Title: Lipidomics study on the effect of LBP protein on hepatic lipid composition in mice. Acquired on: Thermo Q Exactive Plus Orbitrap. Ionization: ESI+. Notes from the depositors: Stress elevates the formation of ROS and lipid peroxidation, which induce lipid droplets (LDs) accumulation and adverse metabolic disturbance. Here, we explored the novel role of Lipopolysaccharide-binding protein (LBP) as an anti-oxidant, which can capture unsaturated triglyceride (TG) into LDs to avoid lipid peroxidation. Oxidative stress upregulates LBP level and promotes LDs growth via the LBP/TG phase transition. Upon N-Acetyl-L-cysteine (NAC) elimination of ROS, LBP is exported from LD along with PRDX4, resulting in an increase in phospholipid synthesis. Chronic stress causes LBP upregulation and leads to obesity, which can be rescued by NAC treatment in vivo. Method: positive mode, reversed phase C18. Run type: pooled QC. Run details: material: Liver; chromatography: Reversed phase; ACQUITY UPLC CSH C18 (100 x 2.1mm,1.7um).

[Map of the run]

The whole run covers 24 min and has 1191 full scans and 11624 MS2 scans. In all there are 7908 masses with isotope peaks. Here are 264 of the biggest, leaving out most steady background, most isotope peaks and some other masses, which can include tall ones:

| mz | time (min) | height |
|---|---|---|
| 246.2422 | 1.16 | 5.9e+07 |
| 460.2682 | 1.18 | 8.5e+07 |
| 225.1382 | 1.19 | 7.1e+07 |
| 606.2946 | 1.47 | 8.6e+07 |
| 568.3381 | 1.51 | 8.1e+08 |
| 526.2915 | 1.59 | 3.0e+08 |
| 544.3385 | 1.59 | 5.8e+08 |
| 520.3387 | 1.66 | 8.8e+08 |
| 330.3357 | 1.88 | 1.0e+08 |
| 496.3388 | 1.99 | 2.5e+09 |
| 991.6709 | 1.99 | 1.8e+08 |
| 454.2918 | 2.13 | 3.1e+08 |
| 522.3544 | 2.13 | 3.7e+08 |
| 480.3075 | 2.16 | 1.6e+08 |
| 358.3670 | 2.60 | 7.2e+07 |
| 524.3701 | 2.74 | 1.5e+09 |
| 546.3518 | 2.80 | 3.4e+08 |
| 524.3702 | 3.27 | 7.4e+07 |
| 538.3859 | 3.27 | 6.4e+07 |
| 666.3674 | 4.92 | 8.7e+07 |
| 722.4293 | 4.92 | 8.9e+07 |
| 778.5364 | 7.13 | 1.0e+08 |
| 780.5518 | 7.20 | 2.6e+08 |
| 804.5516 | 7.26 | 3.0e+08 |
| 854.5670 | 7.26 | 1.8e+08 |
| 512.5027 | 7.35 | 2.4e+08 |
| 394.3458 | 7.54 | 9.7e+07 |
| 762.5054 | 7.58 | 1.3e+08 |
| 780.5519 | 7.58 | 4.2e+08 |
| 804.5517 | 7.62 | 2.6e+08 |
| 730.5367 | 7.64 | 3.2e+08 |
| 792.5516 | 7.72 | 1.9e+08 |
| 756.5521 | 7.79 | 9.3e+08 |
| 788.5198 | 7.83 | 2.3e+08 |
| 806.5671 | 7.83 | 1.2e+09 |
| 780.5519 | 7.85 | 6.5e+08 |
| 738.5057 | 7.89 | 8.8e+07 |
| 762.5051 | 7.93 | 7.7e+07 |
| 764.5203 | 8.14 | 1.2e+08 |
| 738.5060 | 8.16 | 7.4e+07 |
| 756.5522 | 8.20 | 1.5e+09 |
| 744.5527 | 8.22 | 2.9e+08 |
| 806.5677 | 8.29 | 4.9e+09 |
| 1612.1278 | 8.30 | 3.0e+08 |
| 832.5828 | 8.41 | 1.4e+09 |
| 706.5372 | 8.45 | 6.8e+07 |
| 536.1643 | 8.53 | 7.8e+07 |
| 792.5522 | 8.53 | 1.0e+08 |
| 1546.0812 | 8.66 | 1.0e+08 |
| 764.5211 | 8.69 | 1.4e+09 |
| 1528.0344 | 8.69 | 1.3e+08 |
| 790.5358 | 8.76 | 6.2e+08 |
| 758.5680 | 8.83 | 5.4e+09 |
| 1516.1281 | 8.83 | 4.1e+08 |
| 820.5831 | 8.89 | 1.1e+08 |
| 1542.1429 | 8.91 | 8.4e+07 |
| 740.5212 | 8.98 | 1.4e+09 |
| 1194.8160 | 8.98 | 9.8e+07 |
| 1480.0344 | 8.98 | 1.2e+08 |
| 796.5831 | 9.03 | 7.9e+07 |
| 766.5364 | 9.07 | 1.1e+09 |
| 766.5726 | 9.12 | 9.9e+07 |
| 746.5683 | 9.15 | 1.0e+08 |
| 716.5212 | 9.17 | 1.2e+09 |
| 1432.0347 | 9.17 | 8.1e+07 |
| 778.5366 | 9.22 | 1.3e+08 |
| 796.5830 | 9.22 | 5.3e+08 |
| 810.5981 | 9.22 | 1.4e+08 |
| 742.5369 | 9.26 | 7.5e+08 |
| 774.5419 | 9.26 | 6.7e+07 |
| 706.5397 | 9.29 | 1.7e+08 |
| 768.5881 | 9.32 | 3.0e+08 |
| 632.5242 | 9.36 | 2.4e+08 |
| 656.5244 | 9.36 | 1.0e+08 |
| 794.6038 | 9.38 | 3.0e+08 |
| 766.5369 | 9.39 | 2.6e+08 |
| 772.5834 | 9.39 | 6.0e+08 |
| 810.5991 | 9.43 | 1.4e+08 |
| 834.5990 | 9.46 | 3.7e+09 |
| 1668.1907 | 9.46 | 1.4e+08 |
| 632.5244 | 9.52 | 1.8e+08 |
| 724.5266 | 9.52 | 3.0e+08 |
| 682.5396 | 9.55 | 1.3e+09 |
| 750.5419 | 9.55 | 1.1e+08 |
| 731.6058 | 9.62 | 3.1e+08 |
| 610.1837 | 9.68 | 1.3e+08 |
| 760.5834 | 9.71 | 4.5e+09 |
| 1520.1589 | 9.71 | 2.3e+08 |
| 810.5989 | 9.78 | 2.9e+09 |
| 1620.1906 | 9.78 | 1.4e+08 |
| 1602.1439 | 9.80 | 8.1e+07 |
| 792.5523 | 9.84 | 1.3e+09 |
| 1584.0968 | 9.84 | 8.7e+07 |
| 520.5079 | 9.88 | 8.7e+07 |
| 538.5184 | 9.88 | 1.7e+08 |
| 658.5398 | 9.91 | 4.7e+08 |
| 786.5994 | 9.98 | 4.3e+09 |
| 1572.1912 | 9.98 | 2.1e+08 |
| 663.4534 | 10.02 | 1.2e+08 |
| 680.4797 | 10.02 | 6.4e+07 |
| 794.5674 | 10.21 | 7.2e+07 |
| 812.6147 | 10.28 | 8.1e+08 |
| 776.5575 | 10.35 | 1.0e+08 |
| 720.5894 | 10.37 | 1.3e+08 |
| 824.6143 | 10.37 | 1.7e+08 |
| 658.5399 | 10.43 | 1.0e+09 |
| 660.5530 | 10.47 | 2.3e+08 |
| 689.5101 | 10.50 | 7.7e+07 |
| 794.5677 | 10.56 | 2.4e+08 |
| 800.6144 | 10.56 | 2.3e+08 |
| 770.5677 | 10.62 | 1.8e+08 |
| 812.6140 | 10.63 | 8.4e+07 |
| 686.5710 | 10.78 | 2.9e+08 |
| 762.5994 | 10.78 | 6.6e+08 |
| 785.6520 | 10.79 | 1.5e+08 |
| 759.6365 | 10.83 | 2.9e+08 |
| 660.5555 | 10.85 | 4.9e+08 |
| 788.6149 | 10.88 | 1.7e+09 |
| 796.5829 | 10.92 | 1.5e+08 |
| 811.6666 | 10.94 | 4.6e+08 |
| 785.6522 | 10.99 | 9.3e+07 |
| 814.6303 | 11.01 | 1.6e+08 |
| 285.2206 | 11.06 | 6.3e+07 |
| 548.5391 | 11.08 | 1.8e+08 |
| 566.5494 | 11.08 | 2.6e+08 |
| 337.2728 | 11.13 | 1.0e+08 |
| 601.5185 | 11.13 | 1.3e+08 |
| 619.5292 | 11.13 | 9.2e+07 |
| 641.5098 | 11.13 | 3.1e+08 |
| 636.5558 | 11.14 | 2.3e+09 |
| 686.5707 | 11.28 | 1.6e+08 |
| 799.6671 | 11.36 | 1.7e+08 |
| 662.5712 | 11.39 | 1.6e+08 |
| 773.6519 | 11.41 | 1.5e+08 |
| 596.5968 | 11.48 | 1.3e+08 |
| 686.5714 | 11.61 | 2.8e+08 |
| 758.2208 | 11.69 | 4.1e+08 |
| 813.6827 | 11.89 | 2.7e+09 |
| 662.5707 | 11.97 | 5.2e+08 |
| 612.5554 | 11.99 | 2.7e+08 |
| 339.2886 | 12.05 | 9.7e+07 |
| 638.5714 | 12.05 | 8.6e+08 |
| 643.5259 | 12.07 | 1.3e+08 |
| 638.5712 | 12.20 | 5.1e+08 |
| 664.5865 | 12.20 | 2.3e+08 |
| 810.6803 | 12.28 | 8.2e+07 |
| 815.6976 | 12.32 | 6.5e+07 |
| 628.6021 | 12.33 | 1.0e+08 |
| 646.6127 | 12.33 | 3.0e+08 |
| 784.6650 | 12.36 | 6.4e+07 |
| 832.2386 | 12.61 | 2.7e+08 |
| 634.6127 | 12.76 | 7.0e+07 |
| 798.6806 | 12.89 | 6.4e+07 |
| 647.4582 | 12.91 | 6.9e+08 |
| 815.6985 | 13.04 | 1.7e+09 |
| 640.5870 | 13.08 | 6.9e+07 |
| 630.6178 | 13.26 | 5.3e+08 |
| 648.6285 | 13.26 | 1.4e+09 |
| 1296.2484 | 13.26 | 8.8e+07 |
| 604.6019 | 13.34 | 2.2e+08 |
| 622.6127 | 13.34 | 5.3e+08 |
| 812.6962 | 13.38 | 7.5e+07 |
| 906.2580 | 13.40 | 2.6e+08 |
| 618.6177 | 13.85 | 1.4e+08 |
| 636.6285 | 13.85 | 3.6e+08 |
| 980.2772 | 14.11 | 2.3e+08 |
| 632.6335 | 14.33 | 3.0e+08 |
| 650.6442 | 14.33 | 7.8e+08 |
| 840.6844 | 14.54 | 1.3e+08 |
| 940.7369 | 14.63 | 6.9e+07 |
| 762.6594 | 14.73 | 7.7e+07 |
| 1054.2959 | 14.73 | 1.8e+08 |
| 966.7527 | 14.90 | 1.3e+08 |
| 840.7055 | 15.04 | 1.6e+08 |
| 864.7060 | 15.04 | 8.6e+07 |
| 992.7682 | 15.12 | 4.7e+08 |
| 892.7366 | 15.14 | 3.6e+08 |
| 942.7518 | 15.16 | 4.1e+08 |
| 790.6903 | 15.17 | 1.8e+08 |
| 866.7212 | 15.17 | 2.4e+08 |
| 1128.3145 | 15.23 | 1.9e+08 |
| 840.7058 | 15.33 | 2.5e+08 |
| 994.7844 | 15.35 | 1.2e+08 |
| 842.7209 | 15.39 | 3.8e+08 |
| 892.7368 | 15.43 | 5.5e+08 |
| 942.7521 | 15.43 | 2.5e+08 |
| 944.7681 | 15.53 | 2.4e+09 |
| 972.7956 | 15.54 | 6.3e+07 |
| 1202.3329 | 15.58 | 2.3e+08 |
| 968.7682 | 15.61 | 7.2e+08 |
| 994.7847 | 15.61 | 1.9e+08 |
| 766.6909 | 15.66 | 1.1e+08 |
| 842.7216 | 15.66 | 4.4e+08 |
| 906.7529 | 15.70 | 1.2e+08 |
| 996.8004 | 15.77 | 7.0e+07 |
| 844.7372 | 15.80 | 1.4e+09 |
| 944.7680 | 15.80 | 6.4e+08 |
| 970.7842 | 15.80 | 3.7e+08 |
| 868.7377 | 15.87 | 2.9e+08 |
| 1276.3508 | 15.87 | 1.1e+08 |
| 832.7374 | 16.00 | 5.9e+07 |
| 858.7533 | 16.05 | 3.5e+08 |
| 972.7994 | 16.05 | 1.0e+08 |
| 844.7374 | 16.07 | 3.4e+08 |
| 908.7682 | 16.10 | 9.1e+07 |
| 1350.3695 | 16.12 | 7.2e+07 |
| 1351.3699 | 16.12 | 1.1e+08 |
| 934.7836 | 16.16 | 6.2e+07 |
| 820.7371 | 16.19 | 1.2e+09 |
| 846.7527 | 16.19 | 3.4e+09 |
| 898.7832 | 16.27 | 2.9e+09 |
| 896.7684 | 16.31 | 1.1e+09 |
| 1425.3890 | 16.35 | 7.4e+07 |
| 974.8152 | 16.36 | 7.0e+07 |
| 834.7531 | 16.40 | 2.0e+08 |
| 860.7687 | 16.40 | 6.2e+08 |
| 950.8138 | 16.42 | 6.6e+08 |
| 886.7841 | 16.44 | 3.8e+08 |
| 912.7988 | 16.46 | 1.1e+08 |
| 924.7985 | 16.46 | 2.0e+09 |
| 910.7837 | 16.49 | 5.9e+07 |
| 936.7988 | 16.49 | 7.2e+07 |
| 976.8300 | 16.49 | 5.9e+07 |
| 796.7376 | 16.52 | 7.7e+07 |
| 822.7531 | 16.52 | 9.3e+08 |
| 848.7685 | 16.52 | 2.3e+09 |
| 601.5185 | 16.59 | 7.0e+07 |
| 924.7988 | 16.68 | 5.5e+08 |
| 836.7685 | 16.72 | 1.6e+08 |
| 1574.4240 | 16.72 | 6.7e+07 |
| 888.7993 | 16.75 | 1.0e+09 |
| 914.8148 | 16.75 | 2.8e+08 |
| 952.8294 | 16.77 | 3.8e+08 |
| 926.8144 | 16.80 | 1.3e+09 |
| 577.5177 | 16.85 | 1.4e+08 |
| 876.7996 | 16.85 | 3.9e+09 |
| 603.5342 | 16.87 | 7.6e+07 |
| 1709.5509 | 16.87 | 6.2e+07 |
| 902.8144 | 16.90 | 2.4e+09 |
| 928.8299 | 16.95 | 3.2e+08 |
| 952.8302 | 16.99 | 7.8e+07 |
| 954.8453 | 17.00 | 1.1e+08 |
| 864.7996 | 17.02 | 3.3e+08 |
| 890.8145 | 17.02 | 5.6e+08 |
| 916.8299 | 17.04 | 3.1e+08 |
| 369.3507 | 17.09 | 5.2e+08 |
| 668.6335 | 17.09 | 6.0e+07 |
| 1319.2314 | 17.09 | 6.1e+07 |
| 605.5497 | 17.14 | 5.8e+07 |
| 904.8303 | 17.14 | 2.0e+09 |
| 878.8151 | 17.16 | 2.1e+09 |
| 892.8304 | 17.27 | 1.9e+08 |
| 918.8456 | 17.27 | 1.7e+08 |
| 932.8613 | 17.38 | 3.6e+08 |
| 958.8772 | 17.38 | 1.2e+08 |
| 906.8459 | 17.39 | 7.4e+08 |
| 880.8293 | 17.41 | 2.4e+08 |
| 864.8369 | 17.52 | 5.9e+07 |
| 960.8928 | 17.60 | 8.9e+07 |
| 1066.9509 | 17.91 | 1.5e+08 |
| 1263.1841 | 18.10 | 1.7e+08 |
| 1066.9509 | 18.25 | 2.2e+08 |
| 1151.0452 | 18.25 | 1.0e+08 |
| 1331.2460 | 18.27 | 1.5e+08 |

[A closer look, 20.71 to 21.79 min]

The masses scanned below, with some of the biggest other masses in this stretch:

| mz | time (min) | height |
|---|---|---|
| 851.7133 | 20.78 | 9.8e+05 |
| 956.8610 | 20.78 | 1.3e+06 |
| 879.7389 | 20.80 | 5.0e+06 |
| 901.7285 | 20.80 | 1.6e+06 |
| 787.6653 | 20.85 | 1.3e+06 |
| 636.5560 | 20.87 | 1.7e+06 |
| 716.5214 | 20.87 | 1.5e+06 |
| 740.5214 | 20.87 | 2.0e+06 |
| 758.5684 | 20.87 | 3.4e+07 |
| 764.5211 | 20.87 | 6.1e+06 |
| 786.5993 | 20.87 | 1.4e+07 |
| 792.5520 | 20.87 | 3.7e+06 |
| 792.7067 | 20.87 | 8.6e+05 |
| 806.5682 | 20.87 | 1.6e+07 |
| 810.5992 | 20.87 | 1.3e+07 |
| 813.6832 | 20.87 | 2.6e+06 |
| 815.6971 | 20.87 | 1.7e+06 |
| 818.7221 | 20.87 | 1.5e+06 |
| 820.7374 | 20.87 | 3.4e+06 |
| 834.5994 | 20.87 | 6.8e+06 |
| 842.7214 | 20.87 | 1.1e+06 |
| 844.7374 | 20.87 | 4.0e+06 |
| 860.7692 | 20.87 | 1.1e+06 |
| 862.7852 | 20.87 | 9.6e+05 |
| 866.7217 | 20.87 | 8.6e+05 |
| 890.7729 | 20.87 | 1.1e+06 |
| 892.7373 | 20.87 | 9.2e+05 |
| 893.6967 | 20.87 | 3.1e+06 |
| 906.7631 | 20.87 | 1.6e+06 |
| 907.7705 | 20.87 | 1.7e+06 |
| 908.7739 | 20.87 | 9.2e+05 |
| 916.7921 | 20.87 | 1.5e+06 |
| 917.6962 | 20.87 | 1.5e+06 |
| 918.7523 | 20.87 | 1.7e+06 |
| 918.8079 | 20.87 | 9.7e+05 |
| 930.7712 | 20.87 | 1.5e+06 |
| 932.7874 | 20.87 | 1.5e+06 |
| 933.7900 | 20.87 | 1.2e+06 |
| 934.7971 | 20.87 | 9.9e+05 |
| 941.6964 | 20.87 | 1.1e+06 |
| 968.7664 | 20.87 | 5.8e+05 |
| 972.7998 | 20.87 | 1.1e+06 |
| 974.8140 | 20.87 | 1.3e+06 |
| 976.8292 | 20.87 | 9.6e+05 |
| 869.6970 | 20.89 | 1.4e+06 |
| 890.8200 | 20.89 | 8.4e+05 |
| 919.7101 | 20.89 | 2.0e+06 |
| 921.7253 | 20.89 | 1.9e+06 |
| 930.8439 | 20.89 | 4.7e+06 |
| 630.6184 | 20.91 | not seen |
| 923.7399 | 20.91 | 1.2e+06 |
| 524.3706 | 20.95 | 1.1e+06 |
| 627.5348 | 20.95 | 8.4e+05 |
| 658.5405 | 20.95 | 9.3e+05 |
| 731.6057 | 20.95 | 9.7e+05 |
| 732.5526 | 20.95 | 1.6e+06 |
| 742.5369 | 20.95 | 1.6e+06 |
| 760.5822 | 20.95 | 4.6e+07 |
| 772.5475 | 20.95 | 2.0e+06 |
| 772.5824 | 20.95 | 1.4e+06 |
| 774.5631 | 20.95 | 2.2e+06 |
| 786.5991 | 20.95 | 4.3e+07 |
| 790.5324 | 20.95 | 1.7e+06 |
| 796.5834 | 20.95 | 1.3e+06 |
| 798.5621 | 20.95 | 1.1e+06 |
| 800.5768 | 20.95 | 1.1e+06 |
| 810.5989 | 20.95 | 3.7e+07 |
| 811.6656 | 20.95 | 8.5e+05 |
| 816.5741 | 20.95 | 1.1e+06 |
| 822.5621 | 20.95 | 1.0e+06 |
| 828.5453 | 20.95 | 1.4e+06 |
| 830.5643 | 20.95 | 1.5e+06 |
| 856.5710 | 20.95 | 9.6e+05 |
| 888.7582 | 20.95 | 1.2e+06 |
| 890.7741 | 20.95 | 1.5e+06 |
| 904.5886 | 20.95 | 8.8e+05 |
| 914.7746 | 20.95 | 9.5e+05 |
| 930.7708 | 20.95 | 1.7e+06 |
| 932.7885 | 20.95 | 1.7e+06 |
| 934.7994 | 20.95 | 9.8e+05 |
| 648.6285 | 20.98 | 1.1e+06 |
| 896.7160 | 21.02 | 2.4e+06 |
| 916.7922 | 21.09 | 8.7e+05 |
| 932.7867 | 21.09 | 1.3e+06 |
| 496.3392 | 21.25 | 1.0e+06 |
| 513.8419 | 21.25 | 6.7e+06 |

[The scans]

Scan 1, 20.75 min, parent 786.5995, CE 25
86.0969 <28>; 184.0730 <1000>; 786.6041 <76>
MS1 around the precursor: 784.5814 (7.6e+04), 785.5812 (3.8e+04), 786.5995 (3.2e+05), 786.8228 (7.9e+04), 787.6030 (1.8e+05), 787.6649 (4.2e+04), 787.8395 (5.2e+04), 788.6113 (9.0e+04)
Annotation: Composition C44H85NO8P+; not identified further. Class: Glycerophospholipids.
Assigned peaks: 184.0730 C5H15NO4P+; 786.6041 precursor

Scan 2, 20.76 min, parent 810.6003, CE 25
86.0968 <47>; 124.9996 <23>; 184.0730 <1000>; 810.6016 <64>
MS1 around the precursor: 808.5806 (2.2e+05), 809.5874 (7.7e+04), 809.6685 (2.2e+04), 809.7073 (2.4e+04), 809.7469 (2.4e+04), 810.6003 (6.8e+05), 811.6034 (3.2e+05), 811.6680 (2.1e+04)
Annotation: Ion C46H85NO8P+, likely [M+H]+ of C46H84NO8P; structure open. Class: Glycerophospholipids.
Assigned peaks: 86.0968 C5H12N+; 184.0730 C5H15NO4P+; 810.6016 precursor

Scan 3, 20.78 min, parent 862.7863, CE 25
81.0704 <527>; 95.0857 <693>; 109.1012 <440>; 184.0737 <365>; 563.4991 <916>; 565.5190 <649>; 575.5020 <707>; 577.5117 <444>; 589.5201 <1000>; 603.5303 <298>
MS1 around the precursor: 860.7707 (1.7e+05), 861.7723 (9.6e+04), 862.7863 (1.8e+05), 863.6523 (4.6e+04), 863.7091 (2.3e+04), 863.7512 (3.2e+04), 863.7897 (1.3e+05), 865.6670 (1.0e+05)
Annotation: Level 3: TG 51:2 | C54H100O6 | [M+NH4]+. Sum composition; the individual chains are not resolved.
Assigned peaks: 81.0704 C6H9+; 95.0857 C7H11+; 109.1012 C8H13+; 565.5190 C36H69O4+; 589.5201 C38H69O4+

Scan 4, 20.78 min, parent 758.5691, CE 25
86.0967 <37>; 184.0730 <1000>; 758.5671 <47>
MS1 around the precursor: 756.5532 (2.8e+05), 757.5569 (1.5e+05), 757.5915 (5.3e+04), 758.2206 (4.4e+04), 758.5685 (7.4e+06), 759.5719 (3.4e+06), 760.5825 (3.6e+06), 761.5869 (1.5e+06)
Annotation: Fragments are those of a phosphatidylcholine. Mass fits PC 34:2, C42H80NO8P, as [M+H]+.
Assigned peaks: 184.0730 C5H15NO4P+; 758.5671 precursor

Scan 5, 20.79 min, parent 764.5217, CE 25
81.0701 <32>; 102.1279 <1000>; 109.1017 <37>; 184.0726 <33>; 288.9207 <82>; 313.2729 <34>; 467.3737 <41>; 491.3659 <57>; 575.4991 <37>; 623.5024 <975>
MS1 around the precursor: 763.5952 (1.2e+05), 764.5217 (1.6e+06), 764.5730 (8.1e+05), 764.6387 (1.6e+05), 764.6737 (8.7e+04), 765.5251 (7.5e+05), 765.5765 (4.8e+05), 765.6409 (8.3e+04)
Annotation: PE 38:6, C43H74NO8P, [M+H]+; phosphatidylethanolamine by its class-specific fragments. Sum composition; the individual chains are not resolved.
Assigned peaks: 102.1279 C6H16N+; 467.3737 C28H51O5+; 491.3659 C30H52O3P+

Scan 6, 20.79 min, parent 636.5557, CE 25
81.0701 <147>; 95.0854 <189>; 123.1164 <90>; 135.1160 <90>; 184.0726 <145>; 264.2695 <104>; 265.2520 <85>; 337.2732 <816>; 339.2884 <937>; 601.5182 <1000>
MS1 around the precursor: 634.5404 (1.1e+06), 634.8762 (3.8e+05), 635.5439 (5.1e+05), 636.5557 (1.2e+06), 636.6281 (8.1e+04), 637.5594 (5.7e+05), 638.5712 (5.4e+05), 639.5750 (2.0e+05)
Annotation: The fragments point to diacylglycerol: DG 18:1_18:2, C39H70O5, [M+NH4]+. Double-bond positions are not determined.
Assigned peaks: 81.0701 C6H9+; 95.0854 C7H11+; 123.1164 C9H15+; 264.2695 C18H34N+; 337.2732 C21H37O3+; 601.5182 C39H69O4+ loss of H2O + NH3

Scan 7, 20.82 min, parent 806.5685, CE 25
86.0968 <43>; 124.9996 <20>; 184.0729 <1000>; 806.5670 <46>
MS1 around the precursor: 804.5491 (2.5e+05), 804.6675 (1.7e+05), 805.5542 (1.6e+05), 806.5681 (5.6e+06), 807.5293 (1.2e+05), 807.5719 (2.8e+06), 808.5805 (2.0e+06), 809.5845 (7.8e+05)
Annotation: [M+H]+ of PC 38:6, C46H80NO8P.
Assigned peaks: 86.0968 C5H12N+; 184.0729 C5H15NO4P+; 806.5670 precursor

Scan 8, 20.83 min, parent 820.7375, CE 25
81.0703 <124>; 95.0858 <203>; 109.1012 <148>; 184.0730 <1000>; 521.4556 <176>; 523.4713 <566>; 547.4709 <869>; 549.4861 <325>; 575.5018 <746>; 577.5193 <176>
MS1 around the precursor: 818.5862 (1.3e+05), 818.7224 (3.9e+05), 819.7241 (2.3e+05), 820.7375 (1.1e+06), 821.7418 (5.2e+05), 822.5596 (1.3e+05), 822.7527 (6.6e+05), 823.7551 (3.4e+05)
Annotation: Lipid: TG 48:2 (C51H94O6, [M+NH4]+).
Assigned peaks: 81.0703 C6H9+; 95.0858 C7H11+; 109.1012 C8H13+; 521.4556 C33H61O4+; 523.4713 C33H63O4+; 547.4709 C35H63O4+; 577.5193 C37H69O4+

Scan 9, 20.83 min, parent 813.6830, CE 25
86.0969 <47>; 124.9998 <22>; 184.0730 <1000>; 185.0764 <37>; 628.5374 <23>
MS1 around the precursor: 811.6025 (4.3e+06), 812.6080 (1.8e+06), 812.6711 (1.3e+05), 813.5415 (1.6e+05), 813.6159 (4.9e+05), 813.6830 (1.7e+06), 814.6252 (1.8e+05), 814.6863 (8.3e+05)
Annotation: sphingomyelin; SM 42:2;O2; C47H93N2O6P; [M+H]+.
Assigned peaks: 86.0969 C5H12N+; 184.0730 C5H15NO4P+

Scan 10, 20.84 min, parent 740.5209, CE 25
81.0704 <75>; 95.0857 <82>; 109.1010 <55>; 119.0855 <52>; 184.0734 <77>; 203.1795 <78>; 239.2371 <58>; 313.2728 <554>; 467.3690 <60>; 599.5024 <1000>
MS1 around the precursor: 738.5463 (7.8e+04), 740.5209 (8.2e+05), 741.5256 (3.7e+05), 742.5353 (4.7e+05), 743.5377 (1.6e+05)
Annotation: Composition C41H75NO8P+; not identified further. Class: Glycerophospholipids.
Assigned peaks: 81.0704 C6H9+; 95.0857 C7H11+; 109.1010 C8H13+; 119.0855 C9H11+; 184.0734 C5H15NO4P+; 203.1795 C15H23+; 239.2371 C16H31O+; 599.5024 C39H67O4+

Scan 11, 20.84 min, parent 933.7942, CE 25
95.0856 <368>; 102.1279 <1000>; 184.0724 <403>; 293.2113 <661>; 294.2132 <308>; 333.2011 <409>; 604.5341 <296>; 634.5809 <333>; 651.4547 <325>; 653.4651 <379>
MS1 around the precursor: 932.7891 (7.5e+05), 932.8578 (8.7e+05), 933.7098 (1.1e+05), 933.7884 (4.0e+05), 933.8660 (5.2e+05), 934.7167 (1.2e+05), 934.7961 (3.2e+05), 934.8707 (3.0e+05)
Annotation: Small ions: 102.1279 C6H16N+, 95.0856 C7H11+. The spectrum may be mixed.

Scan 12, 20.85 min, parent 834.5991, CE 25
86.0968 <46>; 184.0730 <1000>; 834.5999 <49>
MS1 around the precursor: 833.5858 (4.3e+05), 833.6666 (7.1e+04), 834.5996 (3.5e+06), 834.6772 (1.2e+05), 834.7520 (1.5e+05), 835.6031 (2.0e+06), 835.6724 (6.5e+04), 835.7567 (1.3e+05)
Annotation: Ion C48H85NO8P+, likely [M+H]+ of C48H84NO8P; structure open. Class: Glycerophospholipids.
Assigned peaks: 86.0968 C5H12N+; 184.0730 C5H15NO4P+; 834.5999 precursor

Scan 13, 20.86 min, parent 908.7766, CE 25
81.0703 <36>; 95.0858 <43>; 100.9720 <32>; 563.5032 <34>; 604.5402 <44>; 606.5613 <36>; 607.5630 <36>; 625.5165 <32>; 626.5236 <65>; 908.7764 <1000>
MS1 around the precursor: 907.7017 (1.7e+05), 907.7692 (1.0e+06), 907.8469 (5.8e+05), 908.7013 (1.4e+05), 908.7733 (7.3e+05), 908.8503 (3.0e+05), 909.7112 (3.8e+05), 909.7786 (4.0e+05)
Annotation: Tentative composition C57H104NaO6+.

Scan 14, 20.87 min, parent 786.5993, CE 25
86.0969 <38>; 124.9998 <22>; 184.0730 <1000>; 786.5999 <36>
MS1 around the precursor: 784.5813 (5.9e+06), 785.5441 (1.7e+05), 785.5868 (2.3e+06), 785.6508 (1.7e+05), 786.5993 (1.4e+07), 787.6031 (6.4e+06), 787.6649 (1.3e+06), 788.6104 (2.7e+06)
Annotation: Composition C44H85NO8P+; not identified further. Class: Glycerophospholipids.
Assigned peaks: 184.0730 C5H15NO4P+; 786.5999 precursor

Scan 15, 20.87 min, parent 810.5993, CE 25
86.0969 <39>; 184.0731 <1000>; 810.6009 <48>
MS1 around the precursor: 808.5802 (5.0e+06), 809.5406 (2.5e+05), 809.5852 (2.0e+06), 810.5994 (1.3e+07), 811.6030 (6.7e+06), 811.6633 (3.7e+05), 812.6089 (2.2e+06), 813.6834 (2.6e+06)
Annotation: Ion C46H85NO8P+, likely [M+H]+ of C46H84NO8P; structure open. Class: Glycerophospholipids.
Assigned peaks: 184.0731 C5H15NO4P+; 810.6009 precursor

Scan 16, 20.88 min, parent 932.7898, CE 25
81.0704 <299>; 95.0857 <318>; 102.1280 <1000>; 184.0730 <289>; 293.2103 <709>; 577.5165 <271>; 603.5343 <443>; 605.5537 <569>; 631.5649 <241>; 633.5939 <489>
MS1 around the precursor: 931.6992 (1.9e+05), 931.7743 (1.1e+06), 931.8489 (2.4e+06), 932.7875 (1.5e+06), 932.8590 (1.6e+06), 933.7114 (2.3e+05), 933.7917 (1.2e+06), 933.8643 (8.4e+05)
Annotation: Tentative composition C57H106NO8+. The spectrum may be mixed.
Assigned peaks: 81.0704 C6H9+; 95.0857 C7H11+; 603.5343 C39H71O4+; 605.5537 C39H73O4+; 631.5649 C41H75O4+

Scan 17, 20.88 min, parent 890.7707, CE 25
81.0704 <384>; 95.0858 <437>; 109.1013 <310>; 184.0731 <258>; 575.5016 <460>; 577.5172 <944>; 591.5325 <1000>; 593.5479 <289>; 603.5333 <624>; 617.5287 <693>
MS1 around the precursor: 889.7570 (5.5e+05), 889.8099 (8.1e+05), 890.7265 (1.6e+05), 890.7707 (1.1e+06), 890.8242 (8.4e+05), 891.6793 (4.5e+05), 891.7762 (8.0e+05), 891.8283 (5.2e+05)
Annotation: Composition C55H102NO7+; not identified further. What was isolated is the M+2 isotope of that ion.

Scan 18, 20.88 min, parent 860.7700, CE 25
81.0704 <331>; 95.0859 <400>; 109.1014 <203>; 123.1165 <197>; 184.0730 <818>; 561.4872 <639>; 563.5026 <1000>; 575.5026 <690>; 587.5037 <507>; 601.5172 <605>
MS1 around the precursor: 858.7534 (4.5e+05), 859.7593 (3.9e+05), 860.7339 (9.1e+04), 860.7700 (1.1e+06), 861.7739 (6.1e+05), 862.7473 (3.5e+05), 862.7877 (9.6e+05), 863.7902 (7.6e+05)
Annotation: Lipid: TG 51:3 (C54H98O6, [M+NH4]+). Sum composition; the individual chains are not resolved.
Assigned peaks: 81.0704 C6H9+; 95.0859 C7H11+; 109.1014 C8H13+; 123.1165 C9H15+; 561.4872 C36H65O4+; 563.5026 C36H67O4+; 575.5026 C37H67O4+; 587.5037 C38H67O4+

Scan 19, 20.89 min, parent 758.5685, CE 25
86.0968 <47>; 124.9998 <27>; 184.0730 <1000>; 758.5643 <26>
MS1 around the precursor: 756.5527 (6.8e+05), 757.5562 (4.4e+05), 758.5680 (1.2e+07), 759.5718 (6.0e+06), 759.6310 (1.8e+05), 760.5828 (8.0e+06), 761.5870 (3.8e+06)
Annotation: [M+H]+ of PC 34:2, C42H80NO8P.
Assigned peaks: 86.0968 C5H12N+; 184.0730 C5H15NO4P+; 758.5643 precursor

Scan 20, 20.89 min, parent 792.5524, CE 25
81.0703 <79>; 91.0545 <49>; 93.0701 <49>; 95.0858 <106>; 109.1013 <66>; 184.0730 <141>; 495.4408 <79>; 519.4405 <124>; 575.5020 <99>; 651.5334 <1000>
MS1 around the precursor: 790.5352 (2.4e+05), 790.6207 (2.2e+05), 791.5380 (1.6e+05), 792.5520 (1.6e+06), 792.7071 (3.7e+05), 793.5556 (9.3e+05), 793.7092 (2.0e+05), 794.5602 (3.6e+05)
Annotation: Composition C45H79NO8P+; not identified further.

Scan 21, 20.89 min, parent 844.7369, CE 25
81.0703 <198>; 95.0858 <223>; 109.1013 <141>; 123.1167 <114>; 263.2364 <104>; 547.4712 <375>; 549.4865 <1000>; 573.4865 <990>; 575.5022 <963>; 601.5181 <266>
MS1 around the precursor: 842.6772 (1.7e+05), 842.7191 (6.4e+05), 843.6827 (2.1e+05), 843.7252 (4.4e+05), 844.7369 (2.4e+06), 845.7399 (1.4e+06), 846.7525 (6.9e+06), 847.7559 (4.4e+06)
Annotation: [M+NH4]+ of TG 50:4, C53H94O6 (rule-based lipid annotation). Only the total of carbons and double bonds is known.
Assigned peaks: 81.0703 C6H9+; 95.0858 C7H11+; 109.1013 C8H13+; 123.1167 C9H15+; 263.2364 C18H31O+; 547.4712 C35H63O4+; 549.4865 C35H65O4+; 573.4865 C37H65O4+; 575.5022 C37H67O4+; 601.5181 C39H69O4+

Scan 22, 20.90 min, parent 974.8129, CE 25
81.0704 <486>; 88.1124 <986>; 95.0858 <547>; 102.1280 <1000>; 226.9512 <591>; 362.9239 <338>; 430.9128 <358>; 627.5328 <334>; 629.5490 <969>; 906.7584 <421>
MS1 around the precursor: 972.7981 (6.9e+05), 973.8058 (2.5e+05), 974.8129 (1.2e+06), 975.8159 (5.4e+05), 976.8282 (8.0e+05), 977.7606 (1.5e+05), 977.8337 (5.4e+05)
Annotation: Tentative composition C63H108NO6+. Class: Glycerolipids. A better scan would help confirm this.
Assigned peaks: 81.0704 C6H9+; 95.0858 C7H11+; 629.5490 C41H73O4+; 906.7584 C58H100NO6+ loss of C5H8

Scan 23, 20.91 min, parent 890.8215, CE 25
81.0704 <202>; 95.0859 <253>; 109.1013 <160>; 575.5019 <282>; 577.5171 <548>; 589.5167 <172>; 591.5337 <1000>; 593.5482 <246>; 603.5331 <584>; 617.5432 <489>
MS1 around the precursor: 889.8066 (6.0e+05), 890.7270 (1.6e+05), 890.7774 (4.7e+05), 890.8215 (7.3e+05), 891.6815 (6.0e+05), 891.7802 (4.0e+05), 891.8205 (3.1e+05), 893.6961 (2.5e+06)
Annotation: Small ions: 109.1013 C8H13+, 95.0859 C7H11+, 81.0704 C6H9+.

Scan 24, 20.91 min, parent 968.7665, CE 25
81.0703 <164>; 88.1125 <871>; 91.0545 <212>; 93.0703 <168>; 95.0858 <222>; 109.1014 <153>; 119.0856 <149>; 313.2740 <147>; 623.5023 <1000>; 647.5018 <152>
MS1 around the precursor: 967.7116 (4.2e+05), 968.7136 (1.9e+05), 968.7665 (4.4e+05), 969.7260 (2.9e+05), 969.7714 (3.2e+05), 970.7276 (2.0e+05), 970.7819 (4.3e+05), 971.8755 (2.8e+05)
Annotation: Composition C63H102NO6+; not identified further. Class: Glycerolipids.
Assigned peaks: 81.0703 C6H9+; 91.0545 C7H7+; 93.0703 C7H9+; 95.0858 C7H11+; 109.1014 C8H13+; 119.0856 C9H11+; 313.2740 C19H37O3+; 623.5023 C41H67O4+

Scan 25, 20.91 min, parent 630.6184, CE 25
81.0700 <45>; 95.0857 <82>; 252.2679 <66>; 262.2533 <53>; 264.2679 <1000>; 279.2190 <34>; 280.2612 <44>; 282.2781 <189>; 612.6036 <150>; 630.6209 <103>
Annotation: [M+H-H2O]+ of Cer 18:1;O2/24:1, C42H81NO3 (rule-based lipid annotation).
Assigned peaks: 81.0700 C6H9+; 95.0857 C7H11+; 262.2533 C18H32N+; 630.6209 precursor

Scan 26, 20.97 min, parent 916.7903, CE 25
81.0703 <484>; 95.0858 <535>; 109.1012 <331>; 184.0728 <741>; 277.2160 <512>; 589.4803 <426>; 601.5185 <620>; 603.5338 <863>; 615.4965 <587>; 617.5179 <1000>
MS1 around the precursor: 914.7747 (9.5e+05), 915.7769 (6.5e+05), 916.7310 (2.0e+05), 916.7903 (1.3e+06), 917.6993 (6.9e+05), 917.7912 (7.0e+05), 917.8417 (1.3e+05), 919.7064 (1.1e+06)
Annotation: Precursor ion composition C57H106NO7+; no structure assigned.
Assigned peaks: 81.0703 C6H9+; 95.0858 C7H11+; 109.1012 C8H13+; 277.2160 C18H29O2+; 601.5185 C39H69O4+; 603.5338 C39H71O4+; 617.5179 C39H69O5+

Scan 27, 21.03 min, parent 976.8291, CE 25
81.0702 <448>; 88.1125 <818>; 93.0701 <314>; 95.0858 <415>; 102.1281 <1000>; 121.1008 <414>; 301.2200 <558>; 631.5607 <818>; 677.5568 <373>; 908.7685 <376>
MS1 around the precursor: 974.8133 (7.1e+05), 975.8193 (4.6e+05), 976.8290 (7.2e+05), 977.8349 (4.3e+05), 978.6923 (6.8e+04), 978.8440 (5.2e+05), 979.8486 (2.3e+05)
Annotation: Composition C63H110NO6+; not identified further. Class: Glycerolipids.
Assigned peaks: 81.0702 C6H9+; 93.0701 C7H9+; 95.0858 C7H11+; 121.1008 C9H13+; 908.7685 C58H102NO6+ loss of C5H8

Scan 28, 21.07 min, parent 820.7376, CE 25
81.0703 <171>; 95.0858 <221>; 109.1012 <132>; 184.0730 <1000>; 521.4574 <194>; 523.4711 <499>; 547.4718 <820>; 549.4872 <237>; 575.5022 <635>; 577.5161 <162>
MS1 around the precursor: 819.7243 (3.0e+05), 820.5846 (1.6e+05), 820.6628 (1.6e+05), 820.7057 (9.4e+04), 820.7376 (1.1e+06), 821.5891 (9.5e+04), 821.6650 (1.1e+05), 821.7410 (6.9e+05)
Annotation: [M+NH4]+ of TG 48:2, C51H94O6 (rule-based lipid annotation).
Assigned peaks: 81.0703 C6H9+; 95.0858 C7H11+; 109.1012 C8H13+; 521.4574 C33H61O4+; 523.4711 C33H63O4+; 547.4718 C35H63O4+; 549.4872 C35H65O4+; 575.5022 C37H67O4+

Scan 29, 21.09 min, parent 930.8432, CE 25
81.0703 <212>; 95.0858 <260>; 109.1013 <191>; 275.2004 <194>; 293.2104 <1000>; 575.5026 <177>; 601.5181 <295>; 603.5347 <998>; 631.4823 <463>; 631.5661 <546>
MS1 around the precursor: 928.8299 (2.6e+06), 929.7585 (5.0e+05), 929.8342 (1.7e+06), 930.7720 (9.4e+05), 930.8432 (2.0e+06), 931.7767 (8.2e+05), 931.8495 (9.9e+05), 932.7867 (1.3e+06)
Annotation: Tentative composition C59H112NO6+. A better scan would help confirm this.
Assigned peaks: 81.0703 C6H9+; 95.0858 C7H11+; 109.1013 C8H13+; 275.2004 C18H27O2+; 575.5026 C37H67O4+; 601.5181 C39H69O4+; 603.5347 C39H71O4+; 631.5661 C41H75O4+

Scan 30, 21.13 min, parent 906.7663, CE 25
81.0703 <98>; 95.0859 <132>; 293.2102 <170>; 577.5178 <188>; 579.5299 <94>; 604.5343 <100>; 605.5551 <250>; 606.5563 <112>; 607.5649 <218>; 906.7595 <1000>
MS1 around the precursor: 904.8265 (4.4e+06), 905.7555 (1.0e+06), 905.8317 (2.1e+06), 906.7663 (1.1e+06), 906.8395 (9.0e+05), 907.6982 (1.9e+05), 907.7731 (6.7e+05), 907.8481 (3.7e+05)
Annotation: Small ions: 95.0859 C7H11+, 81.0703 C6H9+.

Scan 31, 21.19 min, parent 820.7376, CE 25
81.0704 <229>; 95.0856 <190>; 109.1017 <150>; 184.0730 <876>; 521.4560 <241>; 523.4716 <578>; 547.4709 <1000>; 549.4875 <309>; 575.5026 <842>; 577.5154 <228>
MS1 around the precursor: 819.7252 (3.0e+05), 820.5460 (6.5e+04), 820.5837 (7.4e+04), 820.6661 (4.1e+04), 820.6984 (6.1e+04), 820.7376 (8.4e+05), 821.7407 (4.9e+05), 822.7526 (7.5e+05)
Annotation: triacylglycerol; TG 48:2; C51H94O6; [M+NH4]+.
Assigned peaks: 81.0704 C6H9+; 95.0856 C7H11+; 109.1017 C8H13+; 521.4560 C33H61O4+; 523.4716 C33H63O4+; 547.4709 C35H63O4+; 549.4875 C35H65O4+; 575.5026 C37H67O4+

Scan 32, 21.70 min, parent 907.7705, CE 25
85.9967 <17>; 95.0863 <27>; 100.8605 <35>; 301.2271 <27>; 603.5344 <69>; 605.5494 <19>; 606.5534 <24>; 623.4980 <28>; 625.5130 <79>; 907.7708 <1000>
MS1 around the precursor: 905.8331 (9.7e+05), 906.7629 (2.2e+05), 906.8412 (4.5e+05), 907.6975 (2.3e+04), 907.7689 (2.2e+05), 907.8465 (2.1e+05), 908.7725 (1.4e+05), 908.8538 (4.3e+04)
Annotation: Tentative composition C57H104NaO6+. The spectrum may be mixed.

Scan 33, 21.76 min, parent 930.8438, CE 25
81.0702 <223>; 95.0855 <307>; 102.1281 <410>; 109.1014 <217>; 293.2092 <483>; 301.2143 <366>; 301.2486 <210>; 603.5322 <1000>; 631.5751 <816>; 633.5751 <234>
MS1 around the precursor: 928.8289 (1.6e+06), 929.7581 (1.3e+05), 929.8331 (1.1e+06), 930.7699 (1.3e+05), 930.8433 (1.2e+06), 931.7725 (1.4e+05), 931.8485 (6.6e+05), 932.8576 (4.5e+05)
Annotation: Composition C59H112NO6+; not identified further.

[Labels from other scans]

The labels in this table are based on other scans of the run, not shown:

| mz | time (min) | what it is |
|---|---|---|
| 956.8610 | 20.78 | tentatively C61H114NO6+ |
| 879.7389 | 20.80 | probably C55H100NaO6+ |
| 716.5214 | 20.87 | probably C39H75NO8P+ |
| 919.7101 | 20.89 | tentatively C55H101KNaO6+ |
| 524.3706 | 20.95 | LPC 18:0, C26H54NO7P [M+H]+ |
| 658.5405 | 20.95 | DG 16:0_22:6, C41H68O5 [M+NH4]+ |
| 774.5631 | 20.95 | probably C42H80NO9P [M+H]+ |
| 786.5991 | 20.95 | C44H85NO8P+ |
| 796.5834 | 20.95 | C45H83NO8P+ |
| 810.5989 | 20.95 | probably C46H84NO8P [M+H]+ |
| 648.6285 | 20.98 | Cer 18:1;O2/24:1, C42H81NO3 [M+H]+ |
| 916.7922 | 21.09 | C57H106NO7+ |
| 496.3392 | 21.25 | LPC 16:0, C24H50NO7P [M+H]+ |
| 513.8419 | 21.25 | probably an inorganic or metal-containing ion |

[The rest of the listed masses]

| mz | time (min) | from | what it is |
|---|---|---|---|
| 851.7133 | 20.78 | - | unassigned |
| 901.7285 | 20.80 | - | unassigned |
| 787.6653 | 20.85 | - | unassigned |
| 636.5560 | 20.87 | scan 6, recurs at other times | DG 18:1_18:2, C39H70O5 [M+NH4]+ (perhaps background, or a peak's tail) |
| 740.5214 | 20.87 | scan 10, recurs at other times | C41H75NO8P+ (perhaps background, or a peak's tail) |
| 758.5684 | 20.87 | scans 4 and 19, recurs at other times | PC 34:2, C42H80NO8P [M+H]+ (perhaps background, or a peak's tail) |
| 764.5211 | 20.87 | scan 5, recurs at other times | PE 38:6, C43H74NO8P [M+H]+ (perhaps background, or a peak's tail) |
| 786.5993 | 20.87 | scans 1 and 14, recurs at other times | C44H85NO8P+ (perhaps background, or a peak's tail) |
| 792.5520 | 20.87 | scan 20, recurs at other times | probably C45H79NO8P+ (perhaps background, or a peak's tail) |
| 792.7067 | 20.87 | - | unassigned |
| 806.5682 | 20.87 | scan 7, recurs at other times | PC 38:6, C46H80NO8P [M+H]+ (perhaps background, or a peak's tail) |
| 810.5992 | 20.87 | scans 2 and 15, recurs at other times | probably C46H84NO8P [M+H]+ (perhaps background, or a peak's tail) |
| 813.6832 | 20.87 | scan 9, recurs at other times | SM 42:2;O2, C47H93N2O6P [M+H]+ (perhaps background, or a peak's tail) |
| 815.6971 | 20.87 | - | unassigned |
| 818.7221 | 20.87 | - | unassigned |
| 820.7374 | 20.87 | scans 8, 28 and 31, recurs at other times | TG 48:2, C51H94O6 [M+NH4]+ (perhaps background, or a peak's tail) |
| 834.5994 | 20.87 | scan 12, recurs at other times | probably C48H84NO8P [M+H]+ (perhaps background, or a peak's tail) |
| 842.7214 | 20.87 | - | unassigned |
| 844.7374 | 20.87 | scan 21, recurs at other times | TG 50:4, C53H94O6 [M+NH4]+ (perhaps background, or a peak's tail) |
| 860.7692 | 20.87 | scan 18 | TG 51:3, C54H98O6 [M+NH4]+ |
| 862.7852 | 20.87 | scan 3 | TG 51:2, C54H100O6 [M+NH4]+ |
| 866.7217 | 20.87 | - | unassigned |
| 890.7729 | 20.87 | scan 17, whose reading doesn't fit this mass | unassigned |
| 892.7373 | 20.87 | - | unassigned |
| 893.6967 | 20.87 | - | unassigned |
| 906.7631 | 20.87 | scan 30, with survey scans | probably an isotope peak of 905.7554 |
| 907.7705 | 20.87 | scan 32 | tentatively C57H104NaO6+ (the spectrum may be mixed) |
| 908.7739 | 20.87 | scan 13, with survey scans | probably an isotope peak of 907.7705 |
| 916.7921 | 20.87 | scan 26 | C57H106NO7+ |
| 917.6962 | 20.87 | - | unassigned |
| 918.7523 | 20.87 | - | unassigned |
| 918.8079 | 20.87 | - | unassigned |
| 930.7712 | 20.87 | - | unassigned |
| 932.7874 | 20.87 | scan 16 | tentatively C57H106NO8+ (the spectrum may be mixed) |
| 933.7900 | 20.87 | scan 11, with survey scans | probably an isotope peak of 932.7874 |
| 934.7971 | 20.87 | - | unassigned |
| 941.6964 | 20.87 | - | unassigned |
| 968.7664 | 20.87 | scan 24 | C63H102NO6+ |
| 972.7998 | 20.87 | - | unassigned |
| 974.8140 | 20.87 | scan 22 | tentatively C63H108NO6+ |
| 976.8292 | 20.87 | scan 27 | C63H110NO6+ |
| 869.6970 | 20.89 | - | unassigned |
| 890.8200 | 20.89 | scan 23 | unassigned |
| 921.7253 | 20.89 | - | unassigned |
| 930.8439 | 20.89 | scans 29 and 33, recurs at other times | tentatively C59H112NO6+ (perhaps background, or a peak's tail) |
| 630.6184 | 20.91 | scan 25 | Cer 18:1;O2/24:1, C42H81NO3 [M+H-H2O]+ (not in the survey scan, so doubtful) |
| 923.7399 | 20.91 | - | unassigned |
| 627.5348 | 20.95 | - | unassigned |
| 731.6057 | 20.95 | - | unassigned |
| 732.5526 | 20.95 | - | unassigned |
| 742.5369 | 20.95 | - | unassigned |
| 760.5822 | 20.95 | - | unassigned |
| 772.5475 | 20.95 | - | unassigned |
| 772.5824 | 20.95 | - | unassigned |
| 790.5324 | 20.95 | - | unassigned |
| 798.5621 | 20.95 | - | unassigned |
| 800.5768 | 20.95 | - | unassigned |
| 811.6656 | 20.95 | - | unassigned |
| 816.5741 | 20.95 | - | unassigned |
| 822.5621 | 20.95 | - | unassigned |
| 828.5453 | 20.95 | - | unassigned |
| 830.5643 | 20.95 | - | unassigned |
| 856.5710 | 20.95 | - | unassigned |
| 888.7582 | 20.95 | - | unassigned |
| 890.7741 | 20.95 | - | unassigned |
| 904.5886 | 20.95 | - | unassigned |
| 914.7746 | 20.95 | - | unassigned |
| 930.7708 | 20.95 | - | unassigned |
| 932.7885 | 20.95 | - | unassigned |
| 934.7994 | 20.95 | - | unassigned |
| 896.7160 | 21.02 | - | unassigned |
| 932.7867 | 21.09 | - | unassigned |